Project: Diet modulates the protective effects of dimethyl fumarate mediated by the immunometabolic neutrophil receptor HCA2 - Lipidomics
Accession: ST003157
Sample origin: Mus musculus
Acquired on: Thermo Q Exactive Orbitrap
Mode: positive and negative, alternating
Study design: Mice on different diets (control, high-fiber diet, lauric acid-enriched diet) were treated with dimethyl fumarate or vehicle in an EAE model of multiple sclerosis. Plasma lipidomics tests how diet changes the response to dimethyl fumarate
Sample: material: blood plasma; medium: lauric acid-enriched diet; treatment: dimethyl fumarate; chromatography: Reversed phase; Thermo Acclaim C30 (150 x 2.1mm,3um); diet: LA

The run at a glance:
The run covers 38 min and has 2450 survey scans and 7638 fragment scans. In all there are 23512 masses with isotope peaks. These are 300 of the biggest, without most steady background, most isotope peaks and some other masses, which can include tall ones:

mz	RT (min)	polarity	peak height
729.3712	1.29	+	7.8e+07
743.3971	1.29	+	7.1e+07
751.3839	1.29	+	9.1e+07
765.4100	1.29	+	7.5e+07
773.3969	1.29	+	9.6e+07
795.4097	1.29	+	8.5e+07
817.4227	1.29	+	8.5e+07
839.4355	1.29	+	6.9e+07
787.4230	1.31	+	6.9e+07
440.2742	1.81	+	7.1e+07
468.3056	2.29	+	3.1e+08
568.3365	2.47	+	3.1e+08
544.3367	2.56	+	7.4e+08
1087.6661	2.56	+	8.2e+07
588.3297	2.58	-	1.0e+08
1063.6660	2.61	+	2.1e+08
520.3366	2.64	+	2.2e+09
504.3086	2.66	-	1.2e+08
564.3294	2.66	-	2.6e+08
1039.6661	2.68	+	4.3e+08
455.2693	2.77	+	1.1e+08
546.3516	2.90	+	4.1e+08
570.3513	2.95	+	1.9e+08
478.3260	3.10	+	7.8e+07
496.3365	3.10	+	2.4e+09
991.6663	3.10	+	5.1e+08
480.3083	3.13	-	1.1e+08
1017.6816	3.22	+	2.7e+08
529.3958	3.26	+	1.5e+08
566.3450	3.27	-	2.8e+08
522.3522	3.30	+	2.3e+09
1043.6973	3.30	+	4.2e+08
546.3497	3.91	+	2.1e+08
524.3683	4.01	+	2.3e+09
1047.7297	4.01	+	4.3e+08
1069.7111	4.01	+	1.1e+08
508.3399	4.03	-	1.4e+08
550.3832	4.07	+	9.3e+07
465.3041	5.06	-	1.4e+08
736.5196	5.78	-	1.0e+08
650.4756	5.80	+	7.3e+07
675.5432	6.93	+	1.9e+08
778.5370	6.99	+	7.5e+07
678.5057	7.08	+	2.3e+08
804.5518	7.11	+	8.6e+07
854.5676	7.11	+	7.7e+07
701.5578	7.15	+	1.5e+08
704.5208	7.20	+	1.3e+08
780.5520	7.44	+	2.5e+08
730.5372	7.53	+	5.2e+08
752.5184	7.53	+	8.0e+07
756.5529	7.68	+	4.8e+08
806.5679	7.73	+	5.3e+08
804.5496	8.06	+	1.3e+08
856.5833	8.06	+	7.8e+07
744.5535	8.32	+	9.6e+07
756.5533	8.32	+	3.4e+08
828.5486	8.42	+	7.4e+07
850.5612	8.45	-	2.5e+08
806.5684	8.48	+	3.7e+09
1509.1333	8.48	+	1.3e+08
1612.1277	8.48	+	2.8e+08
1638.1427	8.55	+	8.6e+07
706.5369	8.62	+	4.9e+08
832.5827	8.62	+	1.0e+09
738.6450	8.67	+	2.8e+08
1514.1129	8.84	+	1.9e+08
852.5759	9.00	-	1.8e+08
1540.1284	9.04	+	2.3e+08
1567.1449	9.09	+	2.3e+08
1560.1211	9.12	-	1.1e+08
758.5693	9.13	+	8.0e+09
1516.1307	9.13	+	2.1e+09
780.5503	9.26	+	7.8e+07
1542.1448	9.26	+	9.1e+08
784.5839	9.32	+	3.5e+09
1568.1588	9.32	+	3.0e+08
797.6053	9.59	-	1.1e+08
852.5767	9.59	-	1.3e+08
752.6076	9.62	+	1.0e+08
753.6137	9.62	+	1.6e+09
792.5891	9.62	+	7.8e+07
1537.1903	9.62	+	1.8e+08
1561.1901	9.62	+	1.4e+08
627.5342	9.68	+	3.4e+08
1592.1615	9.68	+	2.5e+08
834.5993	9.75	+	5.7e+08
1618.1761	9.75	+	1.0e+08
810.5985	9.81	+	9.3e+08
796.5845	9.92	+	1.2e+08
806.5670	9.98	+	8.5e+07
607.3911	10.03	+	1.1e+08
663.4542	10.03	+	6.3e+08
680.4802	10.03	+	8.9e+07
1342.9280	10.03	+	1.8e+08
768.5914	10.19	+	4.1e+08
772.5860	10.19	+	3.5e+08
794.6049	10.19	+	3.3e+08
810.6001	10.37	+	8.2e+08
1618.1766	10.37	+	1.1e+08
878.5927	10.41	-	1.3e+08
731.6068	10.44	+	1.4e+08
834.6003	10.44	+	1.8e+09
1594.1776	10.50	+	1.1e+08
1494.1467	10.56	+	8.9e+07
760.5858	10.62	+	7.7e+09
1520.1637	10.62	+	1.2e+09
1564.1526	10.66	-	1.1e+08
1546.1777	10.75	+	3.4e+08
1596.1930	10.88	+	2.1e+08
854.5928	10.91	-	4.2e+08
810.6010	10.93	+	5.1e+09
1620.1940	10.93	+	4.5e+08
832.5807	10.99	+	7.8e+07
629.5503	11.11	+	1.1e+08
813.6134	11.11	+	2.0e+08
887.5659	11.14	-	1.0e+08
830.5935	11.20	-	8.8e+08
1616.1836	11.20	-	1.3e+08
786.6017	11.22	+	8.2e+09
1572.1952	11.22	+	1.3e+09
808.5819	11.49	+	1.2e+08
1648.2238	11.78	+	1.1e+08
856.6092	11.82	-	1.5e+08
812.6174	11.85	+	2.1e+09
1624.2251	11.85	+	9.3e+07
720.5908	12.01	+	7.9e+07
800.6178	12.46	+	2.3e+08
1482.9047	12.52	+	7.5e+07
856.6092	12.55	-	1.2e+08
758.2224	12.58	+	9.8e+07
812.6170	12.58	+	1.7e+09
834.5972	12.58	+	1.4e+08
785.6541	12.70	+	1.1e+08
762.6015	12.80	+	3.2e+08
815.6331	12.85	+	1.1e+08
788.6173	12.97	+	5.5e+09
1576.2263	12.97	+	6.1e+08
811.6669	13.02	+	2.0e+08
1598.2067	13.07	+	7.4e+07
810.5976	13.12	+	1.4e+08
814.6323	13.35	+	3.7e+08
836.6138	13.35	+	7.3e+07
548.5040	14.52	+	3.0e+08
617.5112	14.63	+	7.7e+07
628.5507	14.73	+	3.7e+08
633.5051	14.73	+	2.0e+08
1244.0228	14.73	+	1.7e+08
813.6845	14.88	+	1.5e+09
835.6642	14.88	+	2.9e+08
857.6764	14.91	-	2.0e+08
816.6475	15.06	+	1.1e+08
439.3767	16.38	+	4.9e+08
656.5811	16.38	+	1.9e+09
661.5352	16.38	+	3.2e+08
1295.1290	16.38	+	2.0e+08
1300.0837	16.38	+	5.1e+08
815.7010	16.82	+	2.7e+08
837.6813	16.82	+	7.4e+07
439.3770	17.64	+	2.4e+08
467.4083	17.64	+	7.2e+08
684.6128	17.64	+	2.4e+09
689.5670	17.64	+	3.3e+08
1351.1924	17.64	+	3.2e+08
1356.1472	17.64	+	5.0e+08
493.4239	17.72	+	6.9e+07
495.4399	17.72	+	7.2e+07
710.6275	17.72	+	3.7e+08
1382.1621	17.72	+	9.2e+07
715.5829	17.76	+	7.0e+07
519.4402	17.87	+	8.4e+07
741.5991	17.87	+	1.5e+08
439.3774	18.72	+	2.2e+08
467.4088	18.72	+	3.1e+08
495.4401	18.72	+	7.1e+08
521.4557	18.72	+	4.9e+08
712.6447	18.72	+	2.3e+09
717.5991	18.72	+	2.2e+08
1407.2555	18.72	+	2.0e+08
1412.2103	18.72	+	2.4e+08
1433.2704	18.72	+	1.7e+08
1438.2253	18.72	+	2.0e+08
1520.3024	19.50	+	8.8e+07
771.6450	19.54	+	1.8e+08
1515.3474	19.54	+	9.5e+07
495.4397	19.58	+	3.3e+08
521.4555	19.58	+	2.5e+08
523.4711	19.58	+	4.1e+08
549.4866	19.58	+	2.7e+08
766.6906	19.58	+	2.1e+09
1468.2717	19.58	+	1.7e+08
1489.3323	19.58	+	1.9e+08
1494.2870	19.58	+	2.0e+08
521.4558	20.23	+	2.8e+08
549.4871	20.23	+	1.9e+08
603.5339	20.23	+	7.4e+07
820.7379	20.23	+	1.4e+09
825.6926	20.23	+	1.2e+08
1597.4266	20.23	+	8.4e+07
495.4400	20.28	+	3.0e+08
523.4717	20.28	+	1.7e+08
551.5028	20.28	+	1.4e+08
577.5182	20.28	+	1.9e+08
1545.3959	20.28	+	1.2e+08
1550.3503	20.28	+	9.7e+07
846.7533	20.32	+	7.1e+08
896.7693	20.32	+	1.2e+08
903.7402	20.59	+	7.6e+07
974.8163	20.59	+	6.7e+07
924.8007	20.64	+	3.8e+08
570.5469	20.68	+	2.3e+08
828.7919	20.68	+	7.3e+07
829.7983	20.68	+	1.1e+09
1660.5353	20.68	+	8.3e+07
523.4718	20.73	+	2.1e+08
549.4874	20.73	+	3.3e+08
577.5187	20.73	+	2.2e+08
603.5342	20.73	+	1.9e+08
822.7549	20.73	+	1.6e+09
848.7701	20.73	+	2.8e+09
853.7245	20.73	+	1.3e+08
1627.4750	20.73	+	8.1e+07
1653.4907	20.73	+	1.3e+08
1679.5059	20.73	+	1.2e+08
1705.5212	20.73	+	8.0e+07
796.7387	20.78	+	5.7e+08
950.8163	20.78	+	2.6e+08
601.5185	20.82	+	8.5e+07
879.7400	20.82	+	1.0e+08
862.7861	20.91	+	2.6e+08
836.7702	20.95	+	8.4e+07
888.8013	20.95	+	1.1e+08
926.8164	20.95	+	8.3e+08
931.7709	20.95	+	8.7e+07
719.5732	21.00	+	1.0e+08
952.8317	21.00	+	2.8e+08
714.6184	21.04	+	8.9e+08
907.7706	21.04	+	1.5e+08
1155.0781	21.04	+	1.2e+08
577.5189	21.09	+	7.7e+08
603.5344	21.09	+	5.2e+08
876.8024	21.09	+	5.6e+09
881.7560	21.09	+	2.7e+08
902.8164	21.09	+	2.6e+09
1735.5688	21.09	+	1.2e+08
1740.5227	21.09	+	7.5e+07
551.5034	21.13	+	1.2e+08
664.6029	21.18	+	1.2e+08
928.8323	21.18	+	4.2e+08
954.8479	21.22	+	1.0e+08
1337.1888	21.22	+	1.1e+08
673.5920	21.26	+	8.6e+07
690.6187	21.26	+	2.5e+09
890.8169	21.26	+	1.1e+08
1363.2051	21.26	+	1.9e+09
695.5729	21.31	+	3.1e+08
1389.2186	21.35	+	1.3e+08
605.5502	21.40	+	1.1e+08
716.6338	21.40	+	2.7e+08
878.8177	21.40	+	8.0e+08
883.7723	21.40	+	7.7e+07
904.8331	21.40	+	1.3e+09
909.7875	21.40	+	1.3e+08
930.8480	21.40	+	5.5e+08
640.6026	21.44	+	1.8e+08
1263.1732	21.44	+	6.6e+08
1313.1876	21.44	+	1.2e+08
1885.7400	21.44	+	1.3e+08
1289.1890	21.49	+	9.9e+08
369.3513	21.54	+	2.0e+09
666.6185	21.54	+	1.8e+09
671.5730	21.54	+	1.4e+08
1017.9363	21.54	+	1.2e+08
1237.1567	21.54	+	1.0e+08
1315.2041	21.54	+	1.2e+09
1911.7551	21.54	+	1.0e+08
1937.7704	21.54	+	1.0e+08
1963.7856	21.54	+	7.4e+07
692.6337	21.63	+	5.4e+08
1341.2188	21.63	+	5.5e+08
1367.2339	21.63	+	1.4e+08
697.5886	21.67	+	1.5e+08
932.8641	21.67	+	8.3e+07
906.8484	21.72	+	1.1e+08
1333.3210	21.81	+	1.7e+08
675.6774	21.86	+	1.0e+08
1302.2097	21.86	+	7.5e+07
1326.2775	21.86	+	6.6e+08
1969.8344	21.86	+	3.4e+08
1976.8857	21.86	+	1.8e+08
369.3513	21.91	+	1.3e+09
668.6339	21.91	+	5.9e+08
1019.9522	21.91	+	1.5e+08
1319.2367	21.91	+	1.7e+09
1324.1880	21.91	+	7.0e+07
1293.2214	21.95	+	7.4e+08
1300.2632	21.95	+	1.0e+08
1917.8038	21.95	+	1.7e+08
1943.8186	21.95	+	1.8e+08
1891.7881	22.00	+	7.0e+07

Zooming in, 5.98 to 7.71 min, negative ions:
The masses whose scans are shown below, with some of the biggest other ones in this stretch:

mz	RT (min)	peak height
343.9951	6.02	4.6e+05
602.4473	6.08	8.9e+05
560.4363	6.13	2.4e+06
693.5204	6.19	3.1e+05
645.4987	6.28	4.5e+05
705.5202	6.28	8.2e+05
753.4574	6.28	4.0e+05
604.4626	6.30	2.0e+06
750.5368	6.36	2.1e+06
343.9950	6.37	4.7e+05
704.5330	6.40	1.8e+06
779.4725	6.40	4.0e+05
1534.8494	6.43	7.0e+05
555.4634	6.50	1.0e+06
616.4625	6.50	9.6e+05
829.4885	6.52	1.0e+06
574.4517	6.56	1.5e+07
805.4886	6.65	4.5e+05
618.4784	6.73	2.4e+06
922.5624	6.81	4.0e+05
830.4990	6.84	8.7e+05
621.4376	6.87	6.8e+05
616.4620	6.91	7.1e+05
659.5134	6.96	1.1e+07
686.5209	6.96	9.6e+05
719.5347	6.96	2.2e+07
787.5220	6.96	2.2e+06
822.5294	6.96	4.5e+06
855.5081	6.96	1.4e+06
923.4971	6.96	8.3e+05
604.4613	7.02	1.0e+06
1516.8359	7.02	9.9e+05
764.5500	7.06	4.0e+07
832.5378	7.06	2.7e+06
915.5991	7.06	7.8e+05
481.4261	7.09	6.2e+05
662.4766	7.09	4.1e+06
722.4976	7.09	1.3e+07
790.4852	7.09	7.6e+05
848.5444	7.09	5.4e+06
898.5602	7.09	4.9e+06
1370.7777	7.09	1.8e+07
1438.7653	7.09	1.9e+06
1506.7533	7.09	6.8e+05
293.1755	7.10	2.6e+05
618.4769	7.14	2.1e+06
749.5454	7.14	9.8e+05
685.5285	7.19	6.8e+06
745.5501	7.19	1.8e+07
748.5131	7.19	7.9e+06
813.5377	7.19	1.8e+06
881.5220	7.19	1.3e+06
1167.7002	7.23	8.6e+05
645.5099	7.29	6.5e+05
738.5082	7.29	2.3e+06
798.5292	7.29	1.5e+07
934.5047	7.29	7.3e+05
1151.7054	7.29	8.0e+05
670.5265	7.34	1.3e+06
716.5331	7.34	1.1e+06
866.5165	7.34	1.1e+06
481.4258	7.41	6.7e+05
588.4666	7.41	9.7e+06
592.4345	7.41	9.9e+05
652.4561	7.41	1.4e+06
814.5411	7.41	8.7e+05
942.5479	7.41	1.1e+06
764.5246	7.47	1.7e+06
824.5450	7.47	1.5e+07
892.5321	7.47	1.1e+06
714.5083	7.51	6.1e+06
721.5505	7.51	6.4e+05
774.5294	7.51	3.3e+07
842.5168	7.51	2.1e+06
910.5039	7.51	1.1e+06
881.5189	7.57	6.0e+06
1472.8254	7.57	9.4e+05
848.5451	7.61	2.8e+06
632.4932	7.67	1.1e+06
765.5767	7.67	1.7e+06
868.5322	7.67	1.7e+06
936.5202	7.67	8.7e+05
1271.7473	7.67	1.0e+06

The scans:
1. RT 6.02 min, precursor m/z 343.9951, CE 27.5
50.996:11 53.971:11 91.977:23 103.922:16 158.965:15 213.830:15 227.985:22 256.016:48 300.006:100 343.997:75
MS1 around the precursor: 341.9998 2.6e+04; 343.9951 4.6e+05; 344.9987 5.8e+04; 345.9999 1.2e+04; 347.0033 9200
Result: Precursor loses CO2 to 300.006. Candidate ion formulas, none certain: C7H11N3O9PS-, score 0.13.

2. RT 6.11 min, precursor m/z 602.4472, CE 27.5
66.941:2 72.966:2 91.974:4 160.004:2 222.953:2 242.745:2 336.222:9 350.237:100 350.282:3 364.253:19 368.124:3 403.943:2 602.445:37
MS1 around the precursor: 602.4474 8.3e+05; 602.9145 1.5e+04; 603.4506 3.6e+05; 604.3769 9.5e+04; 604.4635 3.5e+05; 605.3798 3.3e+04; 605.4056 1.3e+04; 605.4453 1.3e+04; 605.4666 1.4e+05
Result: Likely formula C33H65NO6S ([M-H]-, ion C33H64NO6S-). Likely class: Fatty Acyls.
Assigned peaks: 336.222 = C16H34NO4S-; 350.237 = C17H36NO4S-; 364.253 = C18H38NO4S-; 602.445 = precursor

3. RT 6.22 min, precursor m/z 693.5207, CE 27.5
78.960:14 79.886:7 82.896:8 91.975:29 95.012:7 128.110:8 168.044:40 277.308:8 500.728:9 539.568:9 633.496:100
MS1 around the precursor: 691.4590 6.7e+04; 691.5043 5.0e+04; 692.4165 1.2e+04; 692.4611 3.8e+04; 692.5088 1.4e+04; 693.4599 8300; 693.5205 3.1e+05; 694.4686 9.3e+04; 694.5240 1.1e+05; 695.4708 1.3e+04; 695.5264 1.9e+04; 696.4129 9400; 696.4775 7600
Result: Level 3: SM 30:0;O2 | C35H73N2O6P | [M+HCOO]-.
Assigned peaks: 78.960 = O3P-; 168.044 = C4H11NO4P-; 633.496 = C34H70N2O6P- (loss of C2H4O2)

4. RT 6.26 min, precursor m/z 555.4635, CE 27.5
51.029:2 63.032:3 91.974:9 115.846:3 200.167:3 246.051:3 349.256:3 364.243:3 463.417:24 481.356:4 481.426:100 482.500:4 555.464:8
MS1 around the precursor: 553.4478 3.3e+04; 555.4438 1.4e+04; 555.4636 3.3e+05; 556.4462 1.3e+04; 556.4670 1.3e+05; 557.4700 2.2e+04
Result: Candidate ion formulas, none certain: C33H63O6-, score 0.78; C34H59N4O2-, score 0.10. Top candidate: [M-H]- of C33H64O6. Under C33H63O6-: assigned ions: 481.426 C30H57O4-, 463.417 C30H55O3-.

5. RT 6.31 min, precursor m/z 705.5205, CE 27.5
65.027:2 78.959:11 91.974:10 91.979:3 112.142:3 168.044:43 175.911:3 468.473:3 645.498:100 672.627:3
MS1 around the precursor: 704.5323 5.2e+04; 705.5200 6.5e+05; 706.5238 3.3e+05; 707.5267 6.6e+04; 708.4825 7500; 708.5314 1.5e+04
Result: Fragments are those of a sphingomyelin. Mass fits SM 31:1;O2, C36H73N2O6P, as [M+HCOO]-.
Assigned peaks: 78.959 = O3P-; 168.044 = C4H11NO4P-; 645.498 = C35H70N2O6P- (loss of C2H4O2)

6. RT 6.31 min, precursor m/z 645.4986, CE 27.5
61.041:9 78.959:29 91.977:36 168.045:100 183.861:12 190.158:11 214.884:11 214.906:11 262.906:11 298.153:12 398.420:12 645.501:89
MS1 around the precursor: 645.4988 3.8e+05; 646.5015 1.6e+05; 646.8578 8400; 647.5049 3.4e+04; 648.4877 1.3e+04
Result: Elutes with scan 5, which has this ion among its fragments, so it may be a piece broken off in the ion source. From this scan alone: Likely formula C35H71N2O6P ([M-H]-, ion C35H70N2O6P-).
Assigned peaks: 78.959 = O3P-; 168.045 = C4H11NO4P-; 645.501 = precursor

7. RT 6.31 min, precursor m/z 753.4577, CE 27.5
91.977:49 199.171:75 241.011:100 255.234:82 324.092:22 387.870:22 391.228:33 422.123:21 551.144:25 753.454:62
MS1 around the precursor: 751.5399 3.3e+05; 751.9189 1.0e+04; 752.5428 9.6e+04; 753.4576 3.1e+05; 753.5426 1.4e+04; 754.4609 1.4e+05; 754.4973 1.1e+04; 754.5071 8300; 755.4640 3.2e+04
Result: Lipid: PI 12:0_16:0 (C37H71O13P, [M-H]-). Branching and the place of the chain on the backbone are not determined.
Assigned peaks: 199.171 = C12H23O2-; 241.011 = C6H10O8P-; 255.234 = C16H31O2-; 753.454 = precursor

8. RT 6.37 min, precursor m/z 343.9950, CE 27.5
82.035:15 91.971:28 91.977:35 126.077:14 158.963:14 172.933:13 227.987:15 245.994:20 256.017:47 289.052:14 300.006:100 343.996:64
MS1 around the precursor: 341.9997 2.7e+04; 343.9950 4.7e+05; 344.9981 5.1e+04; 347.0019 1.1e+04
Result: Precursor loses CO2 to 300.006.

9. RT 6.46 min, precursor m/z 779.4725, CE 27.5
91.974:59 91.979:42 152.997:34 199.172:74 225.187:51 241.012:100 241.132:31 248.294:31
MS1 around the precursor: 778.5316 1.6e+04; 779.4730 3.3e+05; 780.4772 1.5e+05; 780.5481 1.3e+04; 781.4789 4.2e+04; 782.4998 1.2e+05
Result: Likely formula C39H73O13P ([M-H]-, ion C39H72O13P-). Likely class: Glycerophospholipids.
Assigned peaks: 152.997 = C3H6O5P-; 199.172 = C12H23O2-; 225.187 = C14H25O2-; 241.012 = C6H10O8P-

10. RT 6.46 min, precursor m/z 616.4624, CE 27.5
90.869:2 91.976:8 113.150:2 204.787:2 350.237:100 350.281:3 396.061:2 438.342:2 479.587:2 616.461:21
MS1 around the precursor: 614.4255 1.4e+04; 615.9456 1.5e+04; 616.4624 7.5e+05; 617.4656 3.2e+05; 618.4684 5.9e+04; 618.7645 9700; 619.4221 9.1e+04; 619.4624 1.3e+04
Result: Candidate ion formulas, none certain: C34H66NO6S-, score 0.24; C37H62NO6-, score 0.15.

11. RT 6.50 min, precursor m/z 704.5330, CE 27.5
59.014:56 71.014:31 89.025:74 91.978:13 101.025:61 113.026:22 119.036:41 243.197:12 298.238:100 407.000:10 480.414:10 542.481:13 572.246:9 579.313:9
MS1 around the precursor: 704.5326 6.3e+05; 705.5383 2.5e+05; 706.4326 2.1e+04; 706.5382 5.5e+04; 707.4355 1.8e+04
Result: Likely formula C38H75NO10 ([M-H]-, ion C38H74NO10-).
Assigned peaks: 59.014 = C2H3O2-; 71.014 = C3H3O2-; 89.025 = C3H5O3-; 101.025 = C4H5O3-; 113.026 = C5H5O3-; 119.036 = C4H7O4-; 243.197 = C14H27O3-; 298.238 = C17H32NO3-; 542.481 = C32H64NO5- (loss of C6H10O5)

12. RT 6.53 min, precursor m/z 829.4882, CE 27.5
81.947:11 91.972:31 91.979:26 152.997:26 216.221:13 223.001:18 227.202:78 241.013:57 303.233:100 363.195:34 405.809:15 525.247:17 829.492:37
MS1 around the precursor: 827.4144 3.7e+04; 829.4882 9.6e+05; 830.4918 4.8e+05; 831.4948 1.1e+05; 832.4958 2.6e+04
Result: phosphatidylinositol; PI 14:0_20:4; C43H75O13P; [M-H]-. Double-bond positions are not determined.
Assigned peaks: 152.997 = C3H6O5P-; 223.001 = C6H8O7P-; 227.202 = C14H27O2-; 241.013 = C6H10O8P-; 303.233 = C20H31O2-; 525.247 = C23H42O11P-; 829.492 = precursor

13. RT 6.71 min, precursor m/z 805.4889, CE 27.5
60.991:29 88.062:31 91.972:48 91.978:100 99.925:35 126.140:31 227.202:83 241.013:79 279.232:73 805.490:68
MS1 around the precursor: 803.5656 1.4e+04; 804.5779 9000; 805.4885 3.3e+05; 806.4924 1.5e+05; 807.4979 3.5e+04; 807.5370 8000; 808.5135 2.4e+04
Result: Fragments are those of a phosphatidylinositol. Mass fits PI 14:0_18:2, C41H75O13P, as [M-H]-. Double-bond positions are not determined.
Assigned peaks: 227.202 = C14H27O2-; 241.013 = C6H10O8P-; 279.232 = C18H31O2-; 805.490 = precursor

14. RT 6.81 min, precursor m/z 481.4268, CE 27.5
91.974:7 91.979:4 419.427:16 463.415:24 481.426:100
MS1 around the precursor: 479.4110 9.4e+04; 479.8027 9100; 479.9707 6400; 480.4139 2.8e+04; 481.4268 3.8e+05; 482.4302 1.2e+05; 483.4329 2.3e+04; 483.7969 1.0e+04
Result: Ion formula C30H57O4-; adduct and structure open. Likely class: Fatty Acyls.
Assigned peaks: 419.427 = C29H55O- (loss of CH2O3); 463.415 = C30H55O3- (loss of H2O); 481.426 = precursor
Candidates for C30H58O4 [M-H]-, with the chance of each: Equisetolic acid, O=C(O)CCCCCCCCCCCCCCCCCCCCCCCCCCCCC(=O)O, p=0.16; 13,14-Dimethyloctacosanedioic acid, CC(CCCCCCCCCCCCCC(=O)O)C(C)CCCCCCCCCCCC(=O)O, p=0.04; something else, p=0.80

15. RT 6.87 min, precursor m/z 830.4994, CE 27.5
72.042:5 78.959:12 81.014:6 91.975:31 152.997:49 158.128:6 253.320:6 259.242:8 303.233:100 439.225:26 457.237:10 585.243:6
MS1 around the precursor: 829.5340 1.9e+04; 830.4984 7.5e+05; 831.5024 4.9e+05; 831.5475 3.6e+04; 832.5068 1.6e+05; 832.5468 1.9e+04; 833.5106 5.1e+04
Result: Likely formula C46H74NO10P ([M-H]-, ion C46H73NO10P-). Likely class: Glycerophospholipids.
Assigned peaks: 78.959 = O3P-; 152.997 = C3H6O5P-; 259.242 = C19H31-; 303.233 = C20H31O2-; 439.225 = C23H36O6P-; 457.237 = C23H38O7P-

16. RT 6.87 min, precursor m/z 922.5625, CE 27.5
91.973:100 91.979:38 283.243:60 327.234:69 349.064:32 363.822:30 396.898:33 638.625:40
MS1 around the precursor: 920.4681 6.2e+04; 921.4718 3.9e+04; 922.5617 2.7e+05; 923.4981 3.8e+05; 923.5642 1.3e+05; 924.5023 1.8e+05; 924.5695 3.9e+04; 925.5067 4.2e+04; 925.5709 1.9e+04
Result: Tentative composition C53H81NO10P-. Much of the strong signal is not assigned to this ion.

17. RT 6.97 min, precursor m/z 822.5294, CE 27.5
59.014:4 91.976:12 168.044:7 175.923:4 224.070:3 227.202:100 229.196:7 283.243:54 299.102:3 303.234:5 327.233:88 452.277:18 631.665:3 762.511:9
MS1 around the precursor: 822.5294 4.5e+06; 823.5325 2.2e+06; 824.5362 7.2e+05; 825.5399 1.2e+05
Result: [M+HCOO]- of PC 14:0_22:6, C44H76NO8P (rule-based lipid annotation). Chain lengths come from the fragments; sn-positions and double-bond positions are open.
Assigned peaks: 59.014 = C2H3O2-; 168.044 = C4H11NO4P-; 227.202 = C14H27O2-; 229.196 = C17H25-; 283.243 = C21H31-; 303.234 = C20H31O2-; 762.511 = C43H73NO8P- (loss of C2H4O2)

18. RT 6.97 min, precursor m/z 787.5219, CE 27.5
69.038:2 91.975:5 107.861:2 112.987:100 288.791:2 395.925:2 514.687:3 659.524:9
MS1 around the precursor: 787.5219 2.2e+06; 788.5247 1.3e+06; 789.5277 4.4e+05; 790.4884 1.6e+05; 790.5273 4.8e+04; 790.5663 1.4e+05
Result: Ion formula C39H77N2NaO10P-; adduct and structure open. Another ion of the same compound would help confirm this.

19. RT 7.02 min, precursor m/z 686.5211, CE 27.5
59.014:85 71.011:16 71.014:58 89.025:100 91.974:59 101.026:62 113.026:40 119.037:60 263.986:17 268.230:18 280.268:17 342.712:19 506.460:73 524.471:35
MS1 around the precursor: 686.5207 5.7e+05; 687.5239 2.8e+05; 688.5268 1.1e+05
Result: Lipid HexCer 32:1;O3 (C38H73NO9, [M-H]-); chains and positions are not fixed.
Assigned peaks: 59.014 = C2H3O2-; 71.014 = C3H3O2-; 89.025 = C3H5O3-; 101.026 = C4H5O3-; 119.037 = C4H7O4-; 268.230 = C16H30NO2-; 280.268 = C18H34NO-; 506.460 = C32H60NO3- (loss of C6H12O6); 524.471 = C32H62NO4- (loss of C6H10O5)

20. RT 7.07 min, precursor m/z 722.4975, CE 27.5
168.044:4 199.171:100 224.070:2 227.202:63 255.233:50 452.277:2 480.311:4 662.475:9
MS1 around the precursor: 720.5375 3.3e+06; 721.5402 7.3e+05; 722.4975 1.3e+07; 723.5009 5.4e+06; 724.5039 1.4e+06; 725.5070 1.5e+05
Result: Lipid: PC 28:0 (C36H72NO8P, [M+HCOO]-). Sum composition; the individual chains are not resolved.
Assigned peaks: 168.044 = C4H11NO4P-; 199.171 = C12H23O2-; 227.202 = C14H27O2-; 255.233 = C16H31O2-; 480.311 = C23H47NO7P-; 662.475 = C35H69NO8P- (loss of C2H4O2)

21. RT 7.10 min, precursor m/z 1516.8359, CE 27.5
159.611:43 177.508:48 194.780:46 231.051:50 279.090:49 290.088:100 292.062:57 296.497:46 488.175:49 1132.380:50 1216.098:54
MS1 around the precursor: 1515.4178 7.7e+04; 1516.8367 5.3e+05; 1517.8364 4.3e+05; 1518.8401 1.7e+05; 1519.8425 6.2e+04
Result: Likely formula C71H127N3O31 ([M-H]-, ion C71H126N3O31-). Likely class: Sphingolipids.
Assigned peaks: 231.051 = C9H11O7-; 279.090 = C14H15O6-; 290.088 = C11H16NO8-; 292.062 = C17H10NO4-
Candidates, with the chance of each: GM1 d18:1/16:0, CCCCCCCCCCCCCC=CC(O)C(COC1OC(CO)C(OC2OC(CO)C(OC3OC(CO)C(O)C(OC4OC(CO)C(O)C(O)C4O)C3NC(C)=O)C(OC3(C(=O)O)CC(O)C(NC(C)=O)C(C(O)C(O)CO)O3)C2O)C(O)C1O)NC(=O)CCCCCCCCCCCCCCC as [M-H]-, p=0.28; GD3 d18:1/18:0, CCCCCCCCCCCCCC=CC(O)C(COC1OC(CO)C(OC2OC(CO)C(O)C(OC3(C(=O)O)CC(O)C(NC(C)=O)C(C(O)C(CO)OC4(C(=O)O)CC(O)C(NC(C)=O)C(C(O)C(O)CO)O4)O3)C2O)C(O)C1O)NC(=O)CCCCCCCCCCCCCCCCC as [M+HCOO]-, p=0.09; GM1b d18:0/16:1, CCCCCCCCCC=CCCCCC(=O)NC(COC1OC(CO)C(OC2OC(CO)C(OC3OC(CO)C(O)C(OC4OC(CO)C(O)C(OC5(C(=O)O)CC(O)C(NC(C)=O)C(C(O)C(O)CO)O5)C4O)C3NC(C)=O)C(O)C2O)C(O)C1O)C(O)CCCCCCCCCCCCCCC as [M-H]-, p=0.08; CCCCCCCCCCCCCC=CC(O)C(COC1OC(CO)C(OC2OC(CO)C(OC3OC(CO)C(O)C(OC4OC(CO)C(O)C(OC5(C(=O)O)CC(O)C(NC(C)=O)C(C(O)C(O)CO)O5)C4NC(C)=O)C3O)C(O)C2O)C(O)C1O)NC(=O)CCCCCCCCCCCCCCC as [M-H]-, p=0.05; something else, p=0.50

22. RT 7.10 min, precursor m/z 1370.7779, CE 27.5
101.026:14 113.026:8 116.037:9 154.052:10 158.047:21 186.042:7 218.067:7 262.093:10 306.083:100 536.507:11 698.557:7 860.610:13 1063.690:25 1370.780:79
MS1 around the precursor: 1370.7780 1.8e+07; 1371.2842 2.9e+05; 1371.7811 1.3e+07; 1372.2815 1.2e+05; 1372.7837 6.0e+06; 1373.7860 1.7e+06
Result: Ion formula C65H116N3O27-; adduct and structure open. Likely class: Sphingolipids.
Assigned peaks: 101.026 = C4H5O3-; 113.026 = C5H5O3-; 116.037 = C4H6NO3-; 154.052 = C7H8NO3-; 158.047 = C6H8NO4-; 186.042 = C7H8NO5-; 218.067 = C8H12NO6-; 262.093 = C10H16NO7-; 306.083 = C11H16NO9-; 1370.780 = precursor

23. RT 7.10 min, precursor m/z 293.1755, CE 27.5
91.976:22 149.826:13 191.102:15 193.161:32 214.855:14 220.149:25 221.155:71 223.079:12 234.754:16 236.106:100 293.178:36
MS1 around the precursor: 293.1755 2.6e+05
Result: Likely formula C17H26O4 ([M-H]-, ion C17H25O4-).
Assigned peaks: 193.161 = C13H21O- (loss of C4H4O3); 221.155 = C14H21O2- (loss of C3H4O2); 293.178 = precursor

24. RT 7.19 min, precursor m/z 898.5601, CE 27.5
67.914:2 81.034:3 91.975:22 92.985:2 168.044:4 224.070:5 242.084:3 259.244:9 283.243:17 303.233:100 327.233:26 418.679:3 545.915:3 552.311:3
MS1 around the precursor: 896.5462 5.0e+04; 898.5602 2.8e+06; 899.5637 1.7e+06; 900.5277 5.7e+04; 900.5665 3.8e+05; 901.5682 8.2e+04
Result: Likely formula C50H80NO8P ([M+HCOO]-, ion C51H81NO10P-). Likely class: Glycerophospholipids.
Assigned peaks: 168.044 = C4H11NO4P-; 224.070 = C7H15NO5P-; 259.244 = C19H31-; 283.243 = C21H31-; 303.233 = C20H31O2-

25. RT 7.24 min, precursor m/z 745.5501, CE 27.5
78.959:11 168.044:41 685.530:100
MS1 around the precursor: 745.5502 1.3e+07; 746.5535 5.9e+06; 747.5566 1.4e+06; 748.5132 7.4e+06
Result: Lipid SM 34:2;O2 (C39H77N2O6P, [M+HCOO]-); chains and positions are not fixed.
Assigned peaks: 78.959 = O3P-; 168.044 = C4H11NO4P-; 685.530 = C38H74N2O6P- (loss of C2H4O2)

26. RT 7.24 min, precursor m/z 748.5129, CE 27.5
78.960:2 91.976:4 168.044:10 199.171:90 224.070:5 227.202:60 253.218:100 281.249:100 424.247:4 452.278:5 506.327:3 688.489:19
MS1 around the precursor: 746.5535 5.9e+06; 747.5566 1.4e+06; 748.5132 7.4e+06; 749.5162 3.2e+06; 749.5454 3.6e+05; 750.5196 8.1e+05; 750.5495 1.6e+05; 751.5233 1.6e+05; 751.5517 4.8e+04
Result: [M+HCOO]- of PC 30:1, C38H74NO8P (rule-based lipid annotation). Only the total of carbons and double bonds is known.
Assigned peaks: 168.044 = C4H11NO4P-; 199.171 = C12H23O2-; 224.070 = C7H15NO5P-; 227.202 = C14H27O2-; 253.218 = C16H29O2-; 281.249 = C18H33O2-; 424.247 = C19H39NO7P-; 452.278 = C21H43NO7P-

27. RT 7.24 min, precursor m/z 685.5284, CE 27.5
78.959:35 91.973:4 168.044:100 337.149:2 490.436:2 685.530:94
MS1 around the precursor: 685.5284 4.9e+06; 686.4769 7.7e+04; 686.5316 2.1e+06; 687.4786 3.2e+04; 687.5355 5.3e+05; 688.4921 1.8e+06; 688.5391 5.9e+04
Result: Appears at about the same time as scan 25, which has this ion among its fragments, so it may be a piece formed before the scan. From this scan alone: Lipid SM 33:2;O2 (C38H75N2O6P, [M-H]-); chains and positions are not fixed.
Assigned peaks: 78.959 = O3P-; 168.044 = C4H11NO4P-; 685.530 = precursor

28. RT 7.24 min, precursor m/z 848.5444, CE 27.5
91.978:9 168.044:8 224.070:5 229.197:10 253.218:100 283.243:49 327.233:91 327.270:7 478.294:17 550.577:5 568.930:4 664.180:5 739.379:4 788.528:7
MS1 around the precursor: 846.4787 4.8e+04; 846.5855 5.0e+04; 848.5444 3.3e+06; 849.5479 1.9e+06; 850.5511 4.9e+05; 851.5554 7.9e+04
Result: The fragments point to phosphatidylcholine: PC 16:1_22:6, C46H78NO8P, [M+HCOO]-.
Assigned peaks: 168.044 = C4H11NO4P-; 224.070 = C7H15NO5P-; 229.197 = C17H25-; 253.218 = C16H29O2-; 283.243 = C21H31-; 327.270 = C23H35O-; 478.294 = C23H45NO7P-; 788.528 = C45H75NO8P- (loss of C2H4O2)

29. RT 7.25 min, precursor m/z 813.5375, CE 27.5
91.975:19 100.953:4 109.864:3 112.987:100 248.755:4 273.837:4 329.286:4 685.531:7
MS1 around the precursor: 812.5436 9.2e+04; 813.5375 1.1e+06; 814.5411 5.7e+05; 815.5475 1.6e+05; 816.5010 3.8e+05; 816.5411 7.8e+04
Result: Elutes with scan 25, and together they fit one molecule, C39H77N2O6P, as [M+HCOO]- there and [M+HCOO+HCOONa]- here. The ion is then C41H79N2NaO10P-.

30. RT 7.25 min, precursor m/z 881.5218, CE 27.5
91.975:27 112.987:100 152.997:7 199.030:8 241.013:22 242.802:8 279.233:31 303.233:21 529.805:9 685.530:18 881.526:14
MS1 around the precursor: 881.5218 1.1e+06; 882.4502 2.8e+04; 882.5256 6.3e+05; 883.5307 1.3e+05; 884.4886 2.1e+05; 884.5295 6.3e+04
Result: Level 3: PI 18:2_20:4 | C47H79O13P | [M-H]-. Double-bond positions are not determined.
Assigned peaks: 152.997 = C3H6O5P-; 241.013 = C6H10O8P-; 279.233 = C18H31O2-; 303.233 = C20H31O2-; 685.530 = C39H73O9- (loss of C8H5O4P); 881.526 = precursor

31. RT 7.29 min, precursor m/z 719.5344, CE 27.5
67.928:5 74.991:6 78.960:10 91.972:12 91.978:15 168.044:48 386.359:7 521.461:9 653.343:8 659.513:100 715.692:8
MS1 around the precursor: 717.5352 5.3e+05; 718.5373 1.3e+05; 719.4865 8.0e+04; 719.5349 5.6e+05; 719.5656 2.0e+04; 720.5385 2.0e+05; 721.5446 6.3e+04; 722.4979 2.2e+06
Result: Level 3: SM 32:1;O2 | C37H75N2O6P | [M+HCOO]-. Only the total of carbons and double bonds is known.
Assigned peaks: 78.960 = O3P-; 168.044 = C4H11NO4P-; 659.513 = C36H72N2O6P- (loss of C2H4O2)

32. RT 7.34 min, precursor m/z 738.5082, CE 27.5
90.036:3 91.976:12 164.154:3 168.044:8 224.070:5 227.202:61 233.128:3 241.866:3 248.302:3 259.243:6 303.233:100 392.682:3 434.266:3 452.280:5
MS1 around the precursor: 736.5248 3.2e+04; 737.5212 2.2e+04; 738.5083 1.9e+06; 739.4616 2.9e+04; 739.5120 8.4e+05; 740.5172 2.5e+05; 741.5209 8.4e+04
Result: Ion formula C41H73NO8P-; adduct and structure open. Another ion of the same compound would help confirm this.
Assigned peaks: 168.044 = C4H11NO4P-; 224.070 = C7H15NO5P-; 227.202 = C14H27O2-; 259.243 = C19H31-; 303.233 = C20H31O2-; 452.280 = C21H43NO7P-

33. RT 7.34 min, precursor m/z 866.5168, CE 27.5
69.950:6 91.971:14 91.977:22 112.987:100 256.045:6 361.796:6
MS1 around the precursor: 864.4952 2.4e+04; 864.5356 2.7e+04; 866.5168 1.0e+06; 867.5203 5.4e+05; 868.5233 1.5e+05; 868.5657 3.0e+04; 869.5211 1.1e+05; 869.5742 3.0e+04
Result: Ion formula C44H78NNaO12P-; adduct and structure open. Another ion of the same compound would help confirm this.

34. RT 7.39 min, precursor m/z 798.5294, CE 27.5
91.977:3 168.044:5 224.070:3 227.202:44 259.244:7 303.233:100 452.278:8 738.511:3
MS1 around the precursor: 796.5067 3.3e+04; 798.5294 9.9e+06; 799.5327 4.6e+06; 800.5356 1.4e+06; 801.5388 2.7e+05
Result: PC 14:0_20:4, C42H76NO8P, [M+HCOO]-; phosphatidylcholine by its class-specific fragments.
Assigned peaks: 168.044 = C4H11NO4P-; 227.202 = C14H27O2-; 259.244 = C19H31-; 303.233 = C20H31O2-; 452.278 = C21H43NO7P-

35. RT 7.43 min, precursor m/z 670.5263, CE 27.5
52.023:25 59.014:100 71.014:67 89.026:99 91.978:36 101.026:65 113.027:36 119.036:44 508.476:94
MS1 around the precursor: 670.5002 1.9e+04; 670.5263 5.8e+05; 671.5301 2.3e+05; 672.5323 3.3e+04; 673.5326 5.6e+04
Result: Lipid HexCer 32:1;O2 (C38H73NO8, [M-H]-); chains and positions are not fixed.
Assigned peaks: 59.014 = C2H3O2-; 71.014 = C3H3O2-; 89.026 = C3H5O3-; 101.026 = C4H5O3-; 119.036 = C4H7O4-; 508.476 = C32H62NO3- (loss of C6H10O5)

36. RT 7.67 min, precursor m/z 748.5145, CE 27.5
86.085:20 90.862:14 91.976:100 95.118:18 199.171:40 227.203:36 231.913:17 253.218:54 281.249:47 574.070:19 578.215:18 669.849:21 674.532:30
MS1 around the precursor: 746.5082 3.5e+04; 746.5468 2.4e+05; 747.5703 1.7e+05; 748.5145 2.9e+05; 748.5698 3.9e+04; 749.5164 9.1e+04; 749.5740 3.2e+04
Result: Likely the lipid PC 30:1 (C38H74NO8P, [M+HCOO]-).
Assigned peaks: 199.171 = C12H23O2-; 227.203 = C14H27O2-; 253.218 = C16H29O2-; 281.249 = C18H33O2-

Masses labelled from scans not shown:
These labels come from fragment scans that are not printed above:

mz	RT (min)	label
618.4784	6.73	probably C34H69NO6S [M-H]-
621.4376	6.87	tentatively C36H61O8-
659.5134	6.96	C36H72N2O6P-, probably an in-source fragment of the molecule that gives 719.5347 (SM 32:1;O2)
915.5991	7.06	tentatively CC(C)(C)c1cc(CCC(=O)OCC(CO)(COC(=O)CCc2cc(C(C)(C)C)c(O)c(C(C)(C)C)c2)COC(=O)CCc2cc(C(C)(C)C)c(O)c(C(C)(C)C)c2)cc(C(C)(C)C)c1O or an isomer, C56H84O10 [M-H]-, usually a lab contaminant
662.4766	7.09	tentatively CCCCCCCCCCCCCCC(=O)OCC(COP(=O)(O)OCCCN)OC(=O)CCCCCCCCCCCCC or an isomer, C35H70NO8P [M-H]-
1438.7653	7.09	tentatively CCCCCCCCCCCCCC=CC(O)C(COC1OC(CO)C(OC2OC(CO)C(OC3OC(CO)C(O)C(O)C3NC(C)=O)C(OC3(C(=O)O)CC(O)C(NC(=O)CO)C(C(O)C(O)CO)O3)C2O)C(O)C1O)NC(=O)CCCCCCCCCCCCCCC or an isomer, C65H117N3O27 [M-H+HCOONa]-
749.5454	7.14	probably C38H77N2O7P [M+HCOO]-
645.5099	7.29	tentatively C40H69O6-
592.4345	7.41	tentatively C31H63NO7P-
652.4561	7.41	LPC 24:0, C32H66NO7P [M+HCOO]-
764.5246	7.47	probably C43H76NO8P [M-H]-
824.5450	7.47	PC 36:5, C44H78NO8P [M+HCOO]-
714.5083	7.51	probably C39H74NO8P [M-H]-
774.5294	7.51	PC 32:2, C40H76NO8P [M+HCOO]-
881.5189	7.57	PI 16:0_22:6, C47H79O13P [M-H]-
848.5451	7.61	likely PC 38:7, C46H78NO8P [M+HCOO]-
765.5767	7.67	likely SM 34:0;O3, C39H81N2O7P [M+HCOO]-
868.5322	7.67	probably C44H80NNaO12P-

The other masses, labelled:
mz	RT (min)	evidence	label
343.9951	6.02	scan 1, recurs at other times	not assigned (perhaps background, or a peak's tail)
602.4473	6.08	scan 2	probably C33H65NO6S [M-H]-
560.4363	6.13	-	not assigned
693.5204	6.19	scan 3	SM 30:0;O2, C35H73N2O6P [M+HCOO]-
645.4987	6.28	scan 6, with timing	C35H70N2O6P-, probably an in-source fragment of the molecule that gives 705.5202 (SM 31:1;O2)
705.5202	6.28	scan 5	SM 31:1;O2, C36H73N2O6P [M+HCOO]-
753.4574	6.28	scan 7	PI 12:0_16:0, C37H71O13P [M-H]-
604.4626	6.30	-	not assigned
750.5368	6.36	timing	probably [M+HCOO]- of the molecule that gives 704.5330 (C38H75NO10)
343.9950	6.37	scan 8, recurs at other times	not assigned (perhaps background, or a peak's tail)
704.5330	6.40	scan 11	probably C38H75NO10 [M-H]-
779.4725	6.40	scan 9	probably C39H73O13P [M-H]-
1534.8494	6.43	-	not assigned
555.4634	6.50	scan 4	not assigned
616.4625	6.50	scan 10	not assigned
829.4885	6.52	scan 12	PI 14:0_20:4, C43H75O13P [M-H]-
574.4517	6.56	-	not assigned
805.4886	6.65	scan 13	PI 14:0_18:2, C41H75O13P [M-H]-
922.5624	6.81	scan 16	tentatively C53H81NO10P- (the spectrum may be mixed)
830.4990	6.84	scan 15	probably C46H74NO10P [M-H]-
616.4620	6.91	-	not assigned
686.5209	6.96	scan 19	HexCer 32:1;O3, C38H73NO9 [M-H]-
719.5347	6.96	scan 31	SM 32:1;O2, C37H75N2O6P [M+HCOO]-
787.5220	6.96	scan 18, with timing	probably [M+HCOO+HCOONa]- of the molecule that gives 719.5347 (SM 32:1;O2)
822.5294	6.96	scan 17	PC 14:0_22:6, C44H76NO8P [M+HCOO]-
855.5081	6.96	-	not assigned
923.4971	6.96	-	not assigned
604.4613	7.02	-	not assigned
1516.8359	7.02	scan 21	probably C71H127N3O31 [M-H]-
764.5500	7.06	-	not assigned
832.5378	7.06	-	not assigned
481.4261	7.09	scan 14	C30H57O4-
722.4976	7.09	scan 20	PC 28:0, C36H72NO8P [M+HCOO]-
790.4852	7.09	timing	probably [M+HCOO+HCOONa]- of the molecule that gives 722.4976 (PC 28:0)
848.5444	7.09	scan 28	PC 16:1_22:6, C46H78NO8P [M+HCOO]-
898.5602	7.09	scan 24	probably C50H80NO8P [M+HCOO]-
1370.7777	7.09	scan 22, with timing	probably [M-H]- of the molecule that gives 1438.7653 (C65H117N3O27)
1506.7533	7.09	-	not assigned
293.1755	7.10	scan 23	probably C17H26O4 [M-H]-
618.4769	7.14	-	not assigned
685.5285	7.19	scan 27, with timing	SM 33:2;O2, C38H75N2O6P [M-H]-, though it may just be an in-source fragment of the molecule that gives 745.5501 (SM 34:2;O2)
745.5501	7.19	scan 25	SM 34:2;O2, C39H77N2O6P [M+HCOO]-
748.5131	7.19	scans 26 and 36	PC 30:1, C38H74NO8P [M+HCOO]-
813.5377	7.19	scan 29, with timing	probably [M+HCOO+HCOONa]- of the molecule that gives 745.5501 (SM 34:2;O2)
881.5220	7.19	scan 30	PI 18:2_20:4, C47H79O13P [M-H]-
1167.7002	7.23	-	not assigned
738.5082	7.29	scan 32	probably C41H73NO8P-
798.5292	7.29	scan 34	PC 14:0_20:4, C42H76NO8P [M+HCOO]-
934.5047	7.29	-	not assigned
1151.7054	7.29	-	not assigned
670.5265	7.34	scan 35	HexCer 32:1;O2, C38H73NO8 [M-H]-
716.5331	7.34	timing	probably [M+HCOO]- of the molecule that gives 670.5265 (HexCer 32:1;O2)
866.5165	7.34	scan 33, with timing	probably [M+HCOO+HCOONa]- of the molecule that gives 798.5292 (PC 14:0_20:4)
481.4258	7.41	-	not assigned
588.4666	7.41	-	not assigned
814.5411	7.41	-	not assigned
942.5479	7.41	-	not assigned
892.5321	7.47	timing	probably [M+HCOO+HCOONa]- of the molecule that gives 824.5450 (PC 36:5)
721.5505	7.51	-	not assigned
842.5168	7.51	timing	probably [M+HCOO+HCOONa]- of the molecule that gives 774.5294 (PC 32:2)
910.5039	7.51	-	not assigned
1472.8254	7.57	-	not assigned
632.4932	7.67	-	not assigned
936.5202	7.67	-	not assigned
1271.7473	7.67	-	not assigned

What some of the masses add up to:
- At 6.28 min, 2 masses probably come from one molecule, SM 31:1;O2 (C36H73N2O6P): 705.5202 [M+HCOO]- and 645.4987 fragment.
- At 6.40 min, 2 masses probably come from one molecule, C38H75NO10: 704.5330 [M-H]- and 750.5368 [M+HCOO]-.
- At 6.96 min, 3 masses probably come from one molecule, SM 32:1;O2 (C37H75N2O6P): 719.5347 [M+HCOO]-, 787.5220 [M+HCOO+HCOONa]- and 659.5134 fragment.
- At 7.09 min, 2 masses probably come from one molecule, PC 28:0 (C36H72NO8P): 722.4976 [M+HCOO]- and 790.4852 [M+HCOO+HCOONa]-.
- At 7.09 min, 2 masses probably come from one molecule, tentatively CCCCCCCCCCCCCC=CC(O)C(COC1OC(CO)C(OC2OC(CO)C(OC3OC(CO)C(O)C(O)C3NC(C)=O)C(OC3(C(=O)O)CC(O)C(NC(=O)CO)C(C(O)C(O)CO)O3)C2O)C(O)C1O)NC(=O)CCCCCCCCCCCCCCC or an isomer (C65H117N3O27): 1438.7653 [M-H+HCOONa]- and 1370.7777 [M-H]-.
- At 7.19 min, 2 masses probably come from one molecule, SM 34:2;O2 (C39H77N2O6P): 745.5501 [M+HCOO]- and 813.5377 [M+HCOO+HCOONa]-.
- At 7.29 min, 2 masses probably come from one molecule, PC 14:0_20:4 (C42H76NO8P): 798.5292 [M+HCOO]- and 866.5165 [M+HCOO+HCOONa]-.
- At 7.34 min, 2 masses probably come from one molecule, HexCer 32:1;O2 (C38H73NO8): 670.5265 [M-H]- and 716.5331 [M+HCOO]-.
- At 7.47 min, 2 masses probably come from one molecule, PC 36:5 (C44H78NO8P): 824.5450 [M+HCOO]- and 892.5321 [M+HCOO+HCOONa]-.
- At 7.51 min, 2 masses probably come from one molecule, PC 32:2 (C40H76NO8P): 774.5294 [M+HCOO]- and 842.5168 [M+HCOO+HCOONa]-.